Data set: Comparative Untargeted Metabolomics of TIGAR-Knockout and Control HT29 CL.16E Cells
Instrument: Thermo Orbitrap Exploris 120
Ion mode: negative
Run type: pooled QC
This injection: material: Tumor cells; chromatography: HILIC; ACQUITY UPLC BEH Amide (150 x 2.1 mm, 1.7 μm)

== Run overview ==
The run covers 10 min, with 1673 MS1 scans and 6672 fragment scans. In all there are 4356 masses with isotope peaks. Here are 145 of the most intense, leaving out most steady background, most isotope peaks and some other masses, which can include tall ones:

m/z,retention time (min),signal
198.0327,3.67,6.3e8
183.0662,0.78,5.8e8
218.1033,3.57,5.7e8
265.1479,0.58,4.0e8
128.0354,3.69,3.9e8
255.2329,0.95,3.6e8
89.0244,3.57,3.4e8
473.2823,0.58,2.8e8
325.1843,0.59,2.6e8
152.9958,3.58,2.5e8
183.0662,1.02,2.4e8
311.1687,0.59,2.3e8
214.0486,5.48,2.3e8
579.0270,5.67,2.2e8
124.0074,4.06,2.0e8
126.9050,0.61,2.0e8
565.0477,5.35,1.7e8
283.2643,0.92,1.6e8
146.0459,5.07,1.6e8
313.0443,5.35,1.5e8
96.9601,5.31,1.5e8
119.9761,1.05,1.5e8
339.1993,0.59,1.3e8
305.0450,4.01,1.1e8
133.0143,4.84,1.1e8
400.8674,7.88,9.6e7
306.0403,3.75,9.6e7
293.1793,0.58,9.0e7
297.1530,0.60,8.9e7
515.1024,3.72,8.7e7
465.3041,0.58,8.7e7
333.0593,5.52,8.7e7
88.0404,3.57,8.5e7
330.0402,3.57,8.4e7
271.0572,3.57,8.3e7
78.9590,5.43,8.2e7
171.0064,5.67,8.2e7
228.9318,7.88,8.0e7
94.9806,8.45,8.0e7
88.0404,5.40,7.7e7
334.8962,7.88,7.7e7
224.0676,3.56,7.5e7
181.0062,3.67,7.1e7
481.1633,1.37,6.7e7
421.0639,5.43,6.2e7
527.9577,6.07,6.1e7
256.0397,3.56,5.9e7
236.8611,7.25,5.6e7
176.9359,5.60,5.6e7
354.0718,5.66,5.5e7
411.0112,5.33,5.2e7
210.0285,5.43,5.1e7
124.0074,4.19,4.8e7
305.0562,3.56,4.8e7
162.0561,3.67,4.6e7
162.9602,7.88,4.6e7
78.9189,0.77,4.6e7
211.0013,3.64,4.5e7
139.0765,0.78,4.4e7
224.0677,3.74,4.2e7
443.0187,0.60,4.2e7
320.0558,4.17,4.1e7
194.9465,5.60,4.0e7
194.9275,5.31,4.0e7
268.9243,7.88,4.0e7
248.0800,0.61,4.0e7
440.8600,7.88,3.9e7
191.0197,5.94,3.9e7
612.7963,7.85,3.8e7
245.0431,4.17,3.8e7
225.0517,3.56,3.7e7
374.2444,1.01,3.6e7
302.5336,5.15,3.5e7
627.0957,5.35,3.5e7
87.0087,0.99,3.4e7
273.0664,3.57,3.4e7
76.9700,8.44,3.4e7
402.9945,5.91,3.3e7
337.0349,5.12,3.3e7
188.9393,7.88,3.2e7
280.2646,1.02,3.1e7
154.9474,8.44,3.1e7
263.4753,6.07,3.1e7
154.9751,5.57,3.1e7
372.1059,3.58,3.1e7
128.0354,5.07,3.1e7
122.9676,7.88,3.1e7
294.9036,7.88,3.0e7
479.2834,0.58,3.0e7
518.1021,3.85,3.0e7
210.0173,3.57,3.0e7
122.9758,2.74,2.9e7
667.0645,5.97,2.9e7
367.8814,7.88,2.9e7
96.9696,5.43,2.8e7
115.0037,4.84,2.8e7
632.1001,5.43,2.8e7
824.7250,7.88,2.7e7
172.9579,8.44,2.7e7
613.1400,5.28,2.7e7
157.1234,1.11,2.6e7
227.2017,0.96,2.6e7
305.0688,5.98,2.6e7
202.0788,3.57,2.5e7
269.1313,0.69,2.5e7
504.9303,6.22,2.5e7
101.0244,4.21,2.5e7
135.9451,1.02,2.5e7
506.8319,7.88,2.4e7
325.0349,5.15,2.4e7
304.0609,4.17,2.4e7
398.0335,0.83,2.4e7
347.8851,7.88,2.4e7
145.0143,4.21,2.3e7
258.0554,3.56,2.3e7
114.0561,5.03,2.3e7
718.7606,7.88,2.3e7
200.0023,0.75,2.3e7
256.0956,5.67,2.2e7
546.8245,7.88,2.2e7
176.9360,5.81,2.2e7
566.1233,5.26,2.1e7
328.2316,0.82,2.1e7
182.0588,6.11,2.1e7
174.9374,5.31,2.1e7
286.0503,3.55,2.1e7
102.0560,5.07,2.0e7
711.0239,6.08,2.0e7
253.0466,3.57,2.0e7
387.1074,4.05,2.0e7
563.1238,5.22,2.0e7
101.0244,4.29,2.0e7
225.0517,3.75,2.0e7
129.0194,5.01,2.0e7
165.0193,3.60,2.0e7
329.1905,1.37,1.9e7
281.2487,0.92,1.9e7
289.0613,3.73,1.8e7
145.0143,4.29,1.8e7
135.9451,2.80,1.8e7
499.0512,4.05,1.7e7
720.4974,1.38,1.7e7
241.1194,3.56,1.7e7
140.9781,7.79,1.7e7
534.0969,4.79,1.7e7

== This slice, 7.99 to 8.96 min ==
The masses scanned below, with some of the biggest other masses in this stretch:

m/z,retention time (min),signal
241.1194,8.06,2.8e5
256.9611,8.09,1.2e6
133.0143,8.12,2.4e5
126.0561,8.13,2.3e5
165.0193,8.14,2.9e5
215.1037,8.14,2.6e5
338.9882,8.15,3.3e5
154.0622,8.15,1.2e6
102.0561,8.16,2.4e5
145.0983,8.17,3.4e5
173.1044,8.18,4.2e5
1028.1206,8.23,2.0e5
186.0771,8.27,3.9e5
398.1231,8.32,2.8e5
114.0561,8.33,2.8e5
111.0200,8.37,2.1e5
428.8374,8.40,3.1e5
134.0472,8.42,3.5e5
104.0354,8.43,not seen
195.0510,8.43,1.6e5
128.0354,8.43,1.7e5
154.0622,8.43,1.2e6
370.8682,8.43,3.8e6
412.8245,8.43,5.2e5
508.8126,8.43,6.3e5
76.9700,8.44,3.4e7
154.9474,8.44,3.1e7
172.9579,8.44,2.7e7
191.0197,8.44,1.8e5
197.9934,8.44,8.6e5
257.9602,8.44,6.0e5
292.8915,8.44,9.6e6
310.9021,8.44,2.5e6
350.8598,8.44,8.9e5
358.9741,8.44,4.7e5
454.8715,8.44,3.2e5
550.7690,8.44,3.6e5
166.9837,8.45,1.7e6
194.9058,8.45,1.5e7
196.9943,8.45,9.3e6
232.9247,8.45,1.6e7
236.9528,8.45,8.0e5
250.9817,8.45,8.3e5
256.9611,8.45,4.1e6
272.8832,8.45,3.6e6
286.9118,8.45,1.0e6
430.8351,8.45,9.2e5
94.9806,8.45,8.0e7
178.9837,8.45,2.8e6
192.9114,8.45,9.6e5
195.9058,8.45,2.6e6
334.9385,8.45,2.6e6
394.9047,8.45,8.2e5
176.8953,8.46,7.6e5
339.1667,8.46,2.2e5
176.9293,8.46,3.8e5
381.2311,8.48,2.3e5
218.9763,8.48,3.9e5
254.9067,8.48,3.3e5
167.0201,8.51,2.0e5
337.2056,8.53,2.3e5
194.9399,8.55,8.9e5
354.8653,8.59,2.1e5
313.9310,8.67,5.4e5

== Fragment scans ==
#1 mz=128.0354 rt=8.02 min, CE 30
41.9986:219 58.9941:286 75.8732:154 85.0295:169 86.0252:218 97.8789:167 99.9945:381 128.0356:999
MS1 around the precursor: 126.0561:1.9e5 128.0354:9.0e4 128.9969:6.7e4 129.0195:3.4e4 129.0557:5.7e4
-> Composition C5H6NO3-; not identified further.

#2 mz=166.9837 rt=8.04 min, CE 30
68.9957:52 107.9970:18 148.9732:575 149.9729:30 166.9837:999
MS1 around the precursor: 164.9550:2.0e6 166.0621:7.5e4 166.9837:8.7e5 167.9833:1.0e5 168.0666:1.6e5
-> Likely inorganic or metal-containing ion.

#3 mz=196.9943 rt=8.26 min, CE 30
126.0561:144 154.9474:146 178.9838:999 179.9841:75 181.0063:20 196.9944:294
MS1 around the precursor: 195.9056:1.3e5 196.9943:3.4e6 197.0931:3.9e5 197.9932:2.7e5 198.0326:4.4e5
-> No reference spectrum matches. Candidate ion formulas, none certain: C5H9O4S2- 0.59. If right, neutral C5H10O4S2, [M-H]-. Assuming C5H9O4S2-: fragment formulas: 178.9838 C5H7O3S2-, 154.9474 C2H3O4S2-. Precursor loses H2O to 178.9838, C3H6 to 154.9474.

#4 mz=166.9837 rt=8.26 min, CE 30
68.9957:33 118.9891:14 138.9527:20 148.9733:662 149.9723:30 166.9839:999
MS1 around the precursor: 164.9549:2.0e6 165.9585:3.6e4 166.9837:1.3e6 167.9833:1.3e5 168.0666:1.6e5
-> Likely inorganic or metal-containing ion. A better scan would help confirm this.

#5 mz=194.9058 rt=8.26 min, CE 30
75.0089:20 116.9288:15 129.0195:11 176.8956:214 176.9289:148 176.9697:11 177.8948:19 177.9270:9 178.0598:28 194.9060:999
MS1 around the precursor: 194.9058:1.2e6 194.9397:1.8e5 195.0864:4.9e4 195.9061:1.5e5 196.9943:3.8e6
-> Likely inorganic or metal-containing ion.

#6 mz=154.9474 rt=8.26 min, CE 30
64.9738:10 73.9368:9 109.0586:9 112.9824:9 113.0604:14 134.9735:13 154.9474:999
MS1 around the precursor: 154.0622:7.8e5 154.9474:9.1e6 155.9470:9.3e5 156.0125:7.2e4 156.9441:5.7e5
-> Likely inorganic or metal-containing ion.

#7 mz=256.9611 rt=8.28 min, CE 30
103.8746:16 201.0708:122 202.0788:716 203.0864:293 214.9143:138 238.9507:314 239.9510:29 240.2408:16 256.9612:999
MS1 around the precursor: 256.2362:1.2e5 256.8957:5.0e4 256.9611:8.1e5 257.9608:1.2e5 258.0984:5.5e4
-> Likely inorganic or metal-containing ion. A better scan would help confirm this.

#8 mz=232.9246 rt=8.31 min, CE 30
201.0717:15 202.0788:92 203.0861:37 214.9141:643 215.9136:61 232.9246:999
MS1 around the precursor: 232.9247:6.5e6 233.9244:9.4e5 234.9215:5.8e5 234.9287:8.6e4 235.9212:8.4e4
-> Likely inorganic or metal-containing ion.

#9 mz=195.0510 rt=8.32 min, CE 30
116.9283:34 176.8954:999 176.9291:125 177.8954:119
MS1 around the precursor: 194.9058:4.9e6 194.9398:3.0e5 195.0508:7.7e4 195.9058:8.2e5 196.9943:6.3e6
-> Best ion formula, uncertain: C6H11O7-. The spectrum may be mixed.

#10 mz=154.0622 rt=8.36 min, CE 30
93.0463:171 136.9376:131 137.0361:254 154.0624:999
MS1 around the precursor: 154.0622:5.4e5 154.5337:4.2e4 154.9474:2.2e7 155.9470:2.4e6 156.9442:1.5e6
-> Composition C6H8N3O2-; not identified further.
Peak formulas, by exact mass: 93.0463 = C5H5N2- (loss of CH3NO2); 137.0361 = C6H5N2O2- (loss of NH3); 154.0624 = C6H8N3O2- (precursor)

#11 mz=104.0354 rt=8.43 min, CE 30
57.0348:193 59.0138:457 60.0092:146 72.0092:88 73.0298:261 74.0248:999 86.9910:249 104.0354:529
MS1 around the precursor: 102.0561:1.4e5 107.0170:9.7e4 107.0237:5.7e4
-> Ion C3H6NO3-, likely [M-H]- of C3H7NO3; structure open.
Peak formulas, by exact mass: 59.0138 = C2H3O2- (loss of CH3NO); 60.0092 = CH2NO2- (loss of C2H4O); 72.0092 = C2H2NO2- (loss of CH4O); 74.0248 = C2H4NO2- (loss of CH2O); 104.0354 = C3H6NO3- (precursor)
Possible structures for C3H7NO3 [M-H]- (probability): 2-nitro-1-propanol, CC(CO)[N+](=O)[O-]: 0.15; SERINE, NC(CO)C(=O)O: 0.10; 3-Nitropropanol, O=[N+]([O-])CCCO: 0.03; N,N-bis(hydroxymethyl)formamide, O=CN(CO)CO: 0.03; none of these: 0.69

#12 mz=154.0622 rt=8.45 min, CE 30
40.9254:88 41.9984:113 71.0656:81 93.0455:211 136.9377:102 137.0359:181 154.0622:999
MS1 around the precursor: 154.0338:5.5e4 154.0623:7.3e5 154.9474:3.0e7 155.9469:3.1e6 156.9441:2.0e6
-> Composition C6H8N3O2-; not identified further. Likely class: Carboxylic acids and derivatives.
Peak formulas, by exact mass: 41.9984 = CNO-; 93.0455 = C5H5N2- (loss of CH3NO2); 137.0359 = C6H5N2O2- (loss of NH3); 154.0622 = C6H8N3O2- (precursor)

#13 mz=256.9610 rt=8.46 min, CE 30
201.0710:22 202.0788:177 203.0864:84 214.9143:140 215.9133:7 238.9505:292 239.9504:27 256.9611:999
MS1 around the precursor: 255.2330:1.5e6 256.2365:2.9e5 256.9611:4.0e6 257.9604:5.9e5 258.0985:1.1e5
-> Likely inorganic or metal-containing ion.

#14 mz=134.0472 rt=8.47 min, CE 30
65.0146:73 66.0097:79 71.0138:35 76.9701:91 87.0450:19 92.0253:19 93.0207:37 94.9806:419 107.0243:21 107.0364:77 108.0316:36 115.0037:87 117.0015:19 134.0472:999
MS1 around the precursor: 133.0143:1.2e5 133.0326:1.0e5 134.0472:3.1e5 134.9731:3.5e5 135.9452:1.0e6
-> Composition C5H4N5-; not identified further.

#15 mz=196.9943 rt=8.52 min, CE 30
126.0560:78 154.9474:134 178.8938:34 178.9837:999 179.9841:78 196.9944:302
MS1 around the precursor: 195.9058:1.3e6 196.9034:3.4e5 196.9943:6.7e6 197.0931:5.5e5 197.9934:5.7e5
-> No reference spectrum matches. Candidate ion formulas, none certain: C5H9O4S2- 0.61. If right, neutral C5H10O4S2, [M-H]-. Assuming C5H9O4S2-: peaks explained: 178.9837 C5H7O3S2-, 154.9474 C2H3O4S2-. Precursor loses H2O to 178.9837, C3H6 to 154.9474.

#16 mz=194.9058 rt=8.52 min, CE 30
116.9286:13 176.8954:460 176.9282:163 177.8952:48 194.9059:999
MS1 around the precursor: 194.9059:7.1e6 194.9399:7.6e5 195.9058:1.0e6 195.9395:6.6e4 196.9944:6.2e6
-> Likely inorganic or metal-containing ion.

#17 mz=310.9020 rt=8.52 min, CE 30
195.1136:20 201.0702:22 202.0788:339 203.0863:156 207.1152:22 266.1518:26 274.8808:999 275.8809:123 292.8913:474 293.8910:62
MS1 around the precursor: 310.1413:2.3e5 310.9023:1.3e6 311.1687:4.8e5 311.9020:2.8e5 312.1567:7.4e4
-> Likely inorganic or metal-containing ion. A better scan would help confirm this.

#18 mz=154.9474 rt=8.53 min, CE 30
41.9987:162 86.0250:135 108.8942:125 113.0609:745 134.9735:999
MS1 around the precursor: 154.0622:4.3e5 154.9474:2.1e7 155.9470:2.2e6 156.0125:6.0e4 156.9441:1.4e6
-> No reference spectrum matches. Formula: undetermined.

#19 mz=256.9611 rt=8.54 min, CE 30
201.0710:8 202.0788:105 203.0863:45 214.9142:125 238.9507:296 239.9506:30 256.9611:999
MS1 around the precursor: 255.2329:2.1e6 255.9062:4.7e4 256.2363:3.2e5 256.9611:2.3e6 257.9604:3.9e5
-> Likely inorganic or metal-containing ion.

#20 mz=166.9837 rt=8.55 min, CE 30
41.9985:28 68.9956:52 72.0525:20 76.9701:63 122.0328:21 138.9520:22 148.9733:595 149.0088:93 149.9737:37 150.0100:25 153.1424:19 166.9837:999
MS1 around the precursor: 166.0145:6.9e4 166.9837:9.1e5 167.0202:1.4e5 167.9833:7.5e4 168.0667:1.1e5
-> Likely inorganic or metal-containing ion.

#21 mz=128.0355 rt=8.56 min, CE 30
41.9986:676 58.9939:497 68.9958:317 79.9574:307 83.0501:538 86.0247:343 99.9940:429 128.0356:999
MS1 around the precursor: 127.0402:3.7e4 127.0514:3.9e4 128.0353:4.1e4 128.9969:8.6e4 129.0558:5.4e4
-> Composition C5H6NO3-; not identified further. Some main peaks are unassigned, so the spectrum may be mixed.

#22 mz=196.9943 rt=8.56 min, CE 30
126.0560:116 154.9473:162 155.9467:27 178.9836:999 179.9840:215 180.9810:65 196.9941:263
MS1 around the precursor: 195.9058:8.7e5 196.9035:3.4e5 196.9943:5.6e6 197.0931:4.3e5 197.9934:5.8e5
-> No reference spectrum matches. Candidate ion formulas, none certain: C5H9O4S2- 0.20. Precursor loses H2O to 178.9836, C3H6 to 154.9473.

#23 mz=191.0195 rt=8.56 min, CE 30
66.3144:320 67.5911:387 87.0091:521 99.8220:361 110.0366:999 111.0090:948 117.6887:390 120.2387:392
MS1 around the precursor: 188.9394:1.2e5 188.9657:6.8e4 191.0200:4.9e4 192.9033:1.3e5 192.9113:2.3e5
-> Composition C6H7O7-; not identified further.

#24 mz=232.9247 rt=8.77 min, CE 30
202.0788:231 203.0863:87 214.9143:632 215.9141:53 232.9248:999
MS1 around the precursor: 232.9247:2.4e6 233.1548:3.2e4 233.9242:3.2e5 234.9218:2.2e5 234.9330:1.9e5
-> Likely inorganic or metal-containing ion.

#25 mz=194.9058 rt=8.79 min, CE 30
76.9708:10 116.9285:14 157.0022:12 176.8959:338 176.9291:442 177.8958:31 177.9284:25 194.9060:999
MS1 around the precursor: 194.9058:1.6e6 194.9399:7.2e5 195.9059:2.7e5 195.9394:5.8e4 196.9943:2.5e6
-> Likely inorganic or metal-containing ion.

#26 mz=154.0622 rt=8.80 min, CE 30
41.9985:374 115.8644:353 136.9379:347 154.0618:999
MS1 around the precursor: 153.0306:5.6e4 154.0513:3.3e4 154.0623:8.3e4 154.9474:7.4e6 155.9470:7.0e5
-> Composition C6H8N3O2-; not identified further.

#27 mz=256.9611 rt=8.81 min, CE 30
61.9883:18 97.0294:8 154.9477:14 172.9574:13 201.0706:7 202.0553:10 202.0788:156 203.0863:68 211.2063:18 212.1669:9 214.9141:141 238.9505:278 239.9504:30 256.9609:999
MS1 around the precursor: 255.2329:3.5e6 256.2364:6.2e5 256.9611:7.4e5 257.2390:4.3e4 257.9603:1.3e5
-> Likely inorganic or metal-containing ion.

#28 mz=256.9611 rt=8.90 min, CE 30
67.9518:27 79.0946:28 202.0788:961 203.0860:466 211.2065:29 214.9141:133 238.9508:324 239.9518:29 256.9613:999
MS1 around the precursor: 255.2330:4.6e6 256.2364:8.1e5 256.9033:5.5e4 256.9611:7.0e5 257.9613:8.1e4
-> Likely inorganic or metal-containing ion. A better scan would help confirm this. The spectrum may be mixed.

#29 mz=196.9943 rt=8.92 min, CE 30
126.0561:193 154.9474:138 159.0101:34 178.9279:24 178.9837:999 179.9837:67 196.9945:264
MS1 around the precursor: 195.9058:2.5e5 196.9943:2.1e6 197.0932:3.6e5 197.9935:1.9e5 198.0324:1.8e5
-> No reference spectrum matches. Candidate ion formulas, none certain: C5H9O4S2- 0.43. Precursor loses H2O to 178.9837, C3H6 to 154.9474.

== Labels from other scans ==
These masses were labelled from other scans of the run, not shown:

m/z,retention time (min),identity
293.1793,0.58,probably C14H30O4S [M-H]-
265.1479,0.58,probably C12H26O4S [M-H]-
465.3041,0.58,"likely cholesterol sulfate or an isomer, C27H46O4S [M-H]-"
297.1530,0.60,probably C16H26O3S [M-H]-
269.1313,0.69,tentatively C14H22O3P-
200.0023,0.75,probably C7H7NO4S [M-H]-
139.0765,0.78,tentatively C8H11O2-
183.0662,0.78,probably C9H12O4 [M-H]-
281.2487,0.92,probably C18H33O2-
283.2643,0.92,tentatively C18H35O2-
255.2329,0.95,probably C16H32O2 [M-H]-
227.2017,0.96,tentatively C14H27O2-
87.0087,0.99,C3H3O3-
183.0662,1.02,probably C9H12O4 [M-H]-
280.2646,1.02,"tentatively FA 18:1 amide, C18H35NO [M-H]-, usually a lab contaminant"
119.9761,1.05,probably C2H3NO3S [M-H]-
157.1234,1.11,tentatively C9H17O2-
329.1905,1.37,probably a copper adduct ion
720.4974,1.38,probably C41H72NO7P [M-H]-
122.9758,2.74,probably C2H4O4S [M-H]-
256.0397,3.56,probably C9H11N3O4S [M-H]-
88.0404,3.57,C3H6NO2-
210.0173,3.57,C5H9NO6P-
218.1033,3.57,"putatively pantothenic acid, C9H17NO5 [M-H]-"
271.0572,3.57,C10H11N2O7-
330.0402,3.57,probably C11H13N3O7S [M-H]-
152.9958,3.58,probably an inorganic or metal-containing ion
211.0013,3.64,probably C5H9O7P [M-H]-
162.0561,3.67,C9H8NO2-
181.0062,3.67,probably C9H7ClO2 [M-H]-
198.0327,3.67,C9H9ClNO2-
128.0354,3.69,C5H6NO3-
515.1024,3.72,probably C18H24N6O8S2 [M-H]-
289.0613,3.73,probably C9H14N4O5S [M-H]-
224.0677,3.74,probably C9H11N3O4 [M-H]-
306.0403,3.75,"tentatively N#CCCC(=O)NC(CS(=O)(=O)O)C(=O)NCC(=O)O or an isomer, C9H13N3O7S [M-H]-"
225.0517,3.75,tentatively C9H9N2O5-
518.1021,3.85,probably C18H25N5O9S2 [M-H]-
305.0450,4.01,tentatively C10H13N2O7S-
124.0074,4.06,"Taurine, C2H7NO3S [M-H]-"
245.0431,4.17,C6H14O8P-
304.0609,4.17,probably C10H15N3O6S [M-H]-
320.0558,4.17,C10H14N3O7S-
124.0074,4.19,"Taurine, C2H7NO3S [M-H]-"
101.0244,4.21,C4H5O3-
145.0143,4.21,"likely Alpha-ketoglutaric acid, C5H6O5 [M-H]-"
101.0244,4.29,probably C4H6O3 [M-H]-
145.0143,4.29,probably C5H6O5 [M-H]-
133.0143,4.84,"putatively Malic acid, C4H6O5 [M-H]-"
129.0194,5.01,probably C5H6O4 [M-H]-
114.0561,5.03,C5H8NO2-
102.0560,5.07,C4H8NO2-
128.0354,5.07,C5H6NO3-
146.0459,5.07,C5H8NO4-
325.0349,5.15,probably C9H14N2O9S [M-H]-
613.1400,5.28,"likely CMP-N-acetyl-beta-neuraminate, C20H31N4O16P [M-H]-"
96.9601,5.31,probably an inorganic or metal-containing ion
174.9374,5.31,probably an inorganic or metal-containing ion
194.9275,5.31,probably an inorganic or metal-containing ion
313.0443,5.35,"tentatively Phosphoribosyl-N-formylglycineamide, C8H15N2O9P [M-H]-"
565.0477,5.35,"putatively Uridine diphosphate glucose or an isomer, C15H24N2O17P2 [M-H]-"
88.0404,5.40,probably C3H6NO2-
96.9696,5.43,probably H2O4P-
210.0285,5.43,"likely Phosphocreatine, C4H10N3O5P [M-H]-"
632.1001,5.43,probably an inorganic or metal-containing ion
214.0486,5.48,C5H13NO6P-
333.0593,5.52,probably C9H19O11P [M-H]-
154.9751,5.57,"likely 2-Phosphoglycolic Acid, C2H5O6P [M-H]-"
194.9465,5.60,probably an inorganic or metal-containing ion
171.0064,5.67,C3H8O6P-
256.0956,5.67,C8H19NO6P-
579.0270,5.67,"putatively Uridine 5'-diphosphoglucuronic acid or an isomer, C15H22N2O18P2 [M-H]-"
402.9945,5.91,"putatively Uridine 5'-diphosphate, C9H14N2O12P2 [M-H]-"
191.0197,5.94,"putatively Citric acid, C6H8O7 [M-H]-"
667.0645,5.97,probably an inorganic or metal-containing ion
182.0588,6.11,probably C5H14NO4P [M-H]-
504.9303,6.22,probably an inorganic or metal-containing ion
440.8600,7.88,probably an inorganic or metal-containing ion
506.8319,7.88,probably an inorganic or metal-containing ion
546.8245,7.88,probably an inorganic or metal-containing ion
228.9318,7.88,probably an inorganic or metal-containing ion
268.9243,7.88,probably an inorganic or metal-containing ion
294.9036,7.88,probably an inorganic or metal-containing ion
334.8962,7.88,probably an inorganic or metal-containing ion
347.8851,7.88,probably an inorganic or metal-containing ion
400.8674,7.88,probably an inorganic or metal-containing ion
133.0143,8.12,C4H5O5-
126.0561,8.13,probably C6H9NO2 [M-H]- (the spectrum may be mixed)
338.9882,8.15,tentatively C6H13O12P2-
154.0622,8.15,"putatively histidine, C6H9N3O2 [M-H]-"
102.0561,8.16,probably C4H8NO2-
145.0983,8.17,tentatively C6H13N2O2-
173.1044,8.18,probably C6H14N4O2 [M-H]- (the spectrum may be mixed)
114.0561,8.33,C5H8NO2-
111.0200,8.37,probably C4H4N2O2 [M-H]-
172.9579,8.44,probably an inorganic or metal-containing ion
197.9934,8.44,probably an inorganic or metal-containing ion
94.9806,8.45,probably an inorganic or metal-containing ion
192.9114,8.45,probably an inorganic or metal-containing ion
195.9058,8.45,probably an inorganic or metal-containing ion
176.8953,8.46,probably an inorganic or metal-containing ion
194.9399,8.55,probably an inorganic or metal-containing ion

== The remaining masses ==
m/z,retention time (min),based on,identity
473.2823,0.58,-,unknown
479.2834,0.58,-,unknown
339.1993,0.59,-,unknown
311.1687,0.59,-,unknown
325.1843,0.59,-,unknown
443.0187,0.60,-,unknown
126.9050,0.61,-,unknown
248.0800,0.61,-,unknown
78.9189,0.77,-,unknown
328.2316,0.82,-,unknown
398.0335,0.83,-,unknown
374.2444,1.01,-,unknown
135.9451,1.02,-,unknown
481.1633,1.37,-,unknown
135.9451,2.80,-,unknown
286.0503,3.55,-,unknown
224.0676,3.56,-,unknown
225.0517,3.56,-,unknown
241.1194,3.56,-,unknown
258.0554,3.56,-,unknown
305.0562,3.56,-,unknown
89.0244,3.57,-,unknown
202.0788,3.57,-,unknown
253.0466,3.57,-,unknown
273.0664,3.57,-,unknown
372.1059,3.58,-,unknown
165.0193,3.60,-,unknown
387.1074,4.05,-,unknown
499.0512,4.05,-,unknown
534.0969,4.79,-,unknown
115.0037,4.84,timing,probably [M-H-H2O]- of the molecule that gives 133.0143 (putatively Malic acid)
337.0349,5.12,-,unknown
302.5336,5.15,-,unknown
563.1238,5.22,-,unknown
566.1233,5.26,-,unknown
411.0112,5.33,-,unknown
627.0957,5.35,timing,probably [2M-H]- of the molecule that gives 313.0443 (tentatively Phosphoribosyl-N-formylglycineamide)
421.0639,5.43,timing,probably [2M-H]- of the molecule that gives 210.0285 (likely Phosphocreatine)
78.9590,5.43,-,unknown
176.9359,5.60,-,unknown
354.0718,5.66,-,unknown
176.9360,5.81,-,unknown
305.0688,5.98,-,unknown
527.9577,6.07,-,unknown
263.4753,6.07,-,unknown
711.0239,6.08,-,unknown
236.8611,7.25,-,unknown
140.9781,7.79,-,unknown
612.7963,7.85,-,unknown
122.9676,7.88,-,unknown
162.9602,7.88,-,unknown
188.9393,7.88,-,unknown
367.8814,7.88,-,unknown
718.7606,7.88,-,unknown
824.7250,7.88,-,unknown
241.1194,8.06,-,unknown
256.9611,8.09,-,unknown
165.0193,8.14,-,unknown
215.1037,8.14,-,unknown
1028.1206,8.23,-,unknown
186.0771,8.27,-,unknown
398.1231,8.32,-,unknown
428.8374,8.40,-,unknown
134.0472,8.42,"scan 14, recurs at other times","probably C5H4N5- (perhaps background, or a peak's tail)"
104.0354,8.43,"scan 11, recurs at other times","probably C3H7NO3 [M-H]- (not in the survey scan, so doubtful) (perhaps background, or a peak's tail)"
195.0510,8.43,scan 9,tentatively C6H11O7- (the spectrum may be mixed)
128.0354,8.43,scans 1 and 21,probably C5H6NO3-
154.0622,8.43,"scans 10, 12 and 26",C6H8N3O2-
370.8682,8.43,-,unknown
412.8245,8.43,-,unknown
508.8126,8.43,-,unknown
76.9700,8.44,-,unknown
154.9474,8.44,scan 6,probably an inorganic or metal-containing ion
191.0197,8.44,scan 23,probably C6H7O7-
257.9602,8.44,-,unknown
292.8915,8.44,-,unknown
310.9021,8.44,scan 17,probably an inorganic or metal-containing ion
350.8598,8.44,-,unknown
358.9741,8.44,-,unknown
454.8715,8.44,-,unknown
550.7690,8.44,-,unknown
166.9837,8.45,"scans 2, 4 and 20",probably an inorganic or metal-containing ion
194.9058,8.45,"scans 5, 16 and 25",probably an inorganic or metal-containing ion
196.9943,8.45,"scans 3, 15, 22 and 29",unknown
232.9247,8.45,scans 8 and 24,probably an inorganic or metal-containing ion
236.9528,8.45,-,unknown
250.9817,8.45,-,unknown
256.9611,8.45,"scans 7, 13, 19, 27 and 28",probably an inorganic or metal-containing ion
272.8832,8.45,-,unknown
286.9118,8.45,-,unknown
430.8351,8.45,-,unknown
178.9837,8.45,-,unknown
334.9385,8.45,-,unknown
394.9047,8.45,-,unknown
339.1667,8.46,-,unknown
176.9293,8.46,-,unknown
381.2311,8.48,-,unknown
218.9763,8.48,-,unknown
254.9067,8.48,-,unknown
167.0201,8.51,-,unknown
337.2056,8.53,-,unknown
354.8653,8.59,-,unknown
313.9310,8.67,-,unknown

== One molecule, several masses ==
- At 4.84 min, 2 masses probably come from one molecule, putatively Malic acid (C4H6O5): 133.0143 [M-H]- and 115.0037 [M-H-H2O]-.
- At 5.35 min, 2 masses probably come from one molecule, tentatively Phosphoribosyl-N-formylglycineamide (C8H15N2O9P): 313.0443 [M-H]- and 627.0957 [2M-H]-.
- At 5.43 min, 2 masses probably come from one molecule, likely Phosphocreatine (C4H10N3O5P): 210.0285 [M-H]- and 421.0639 [2M-H]-.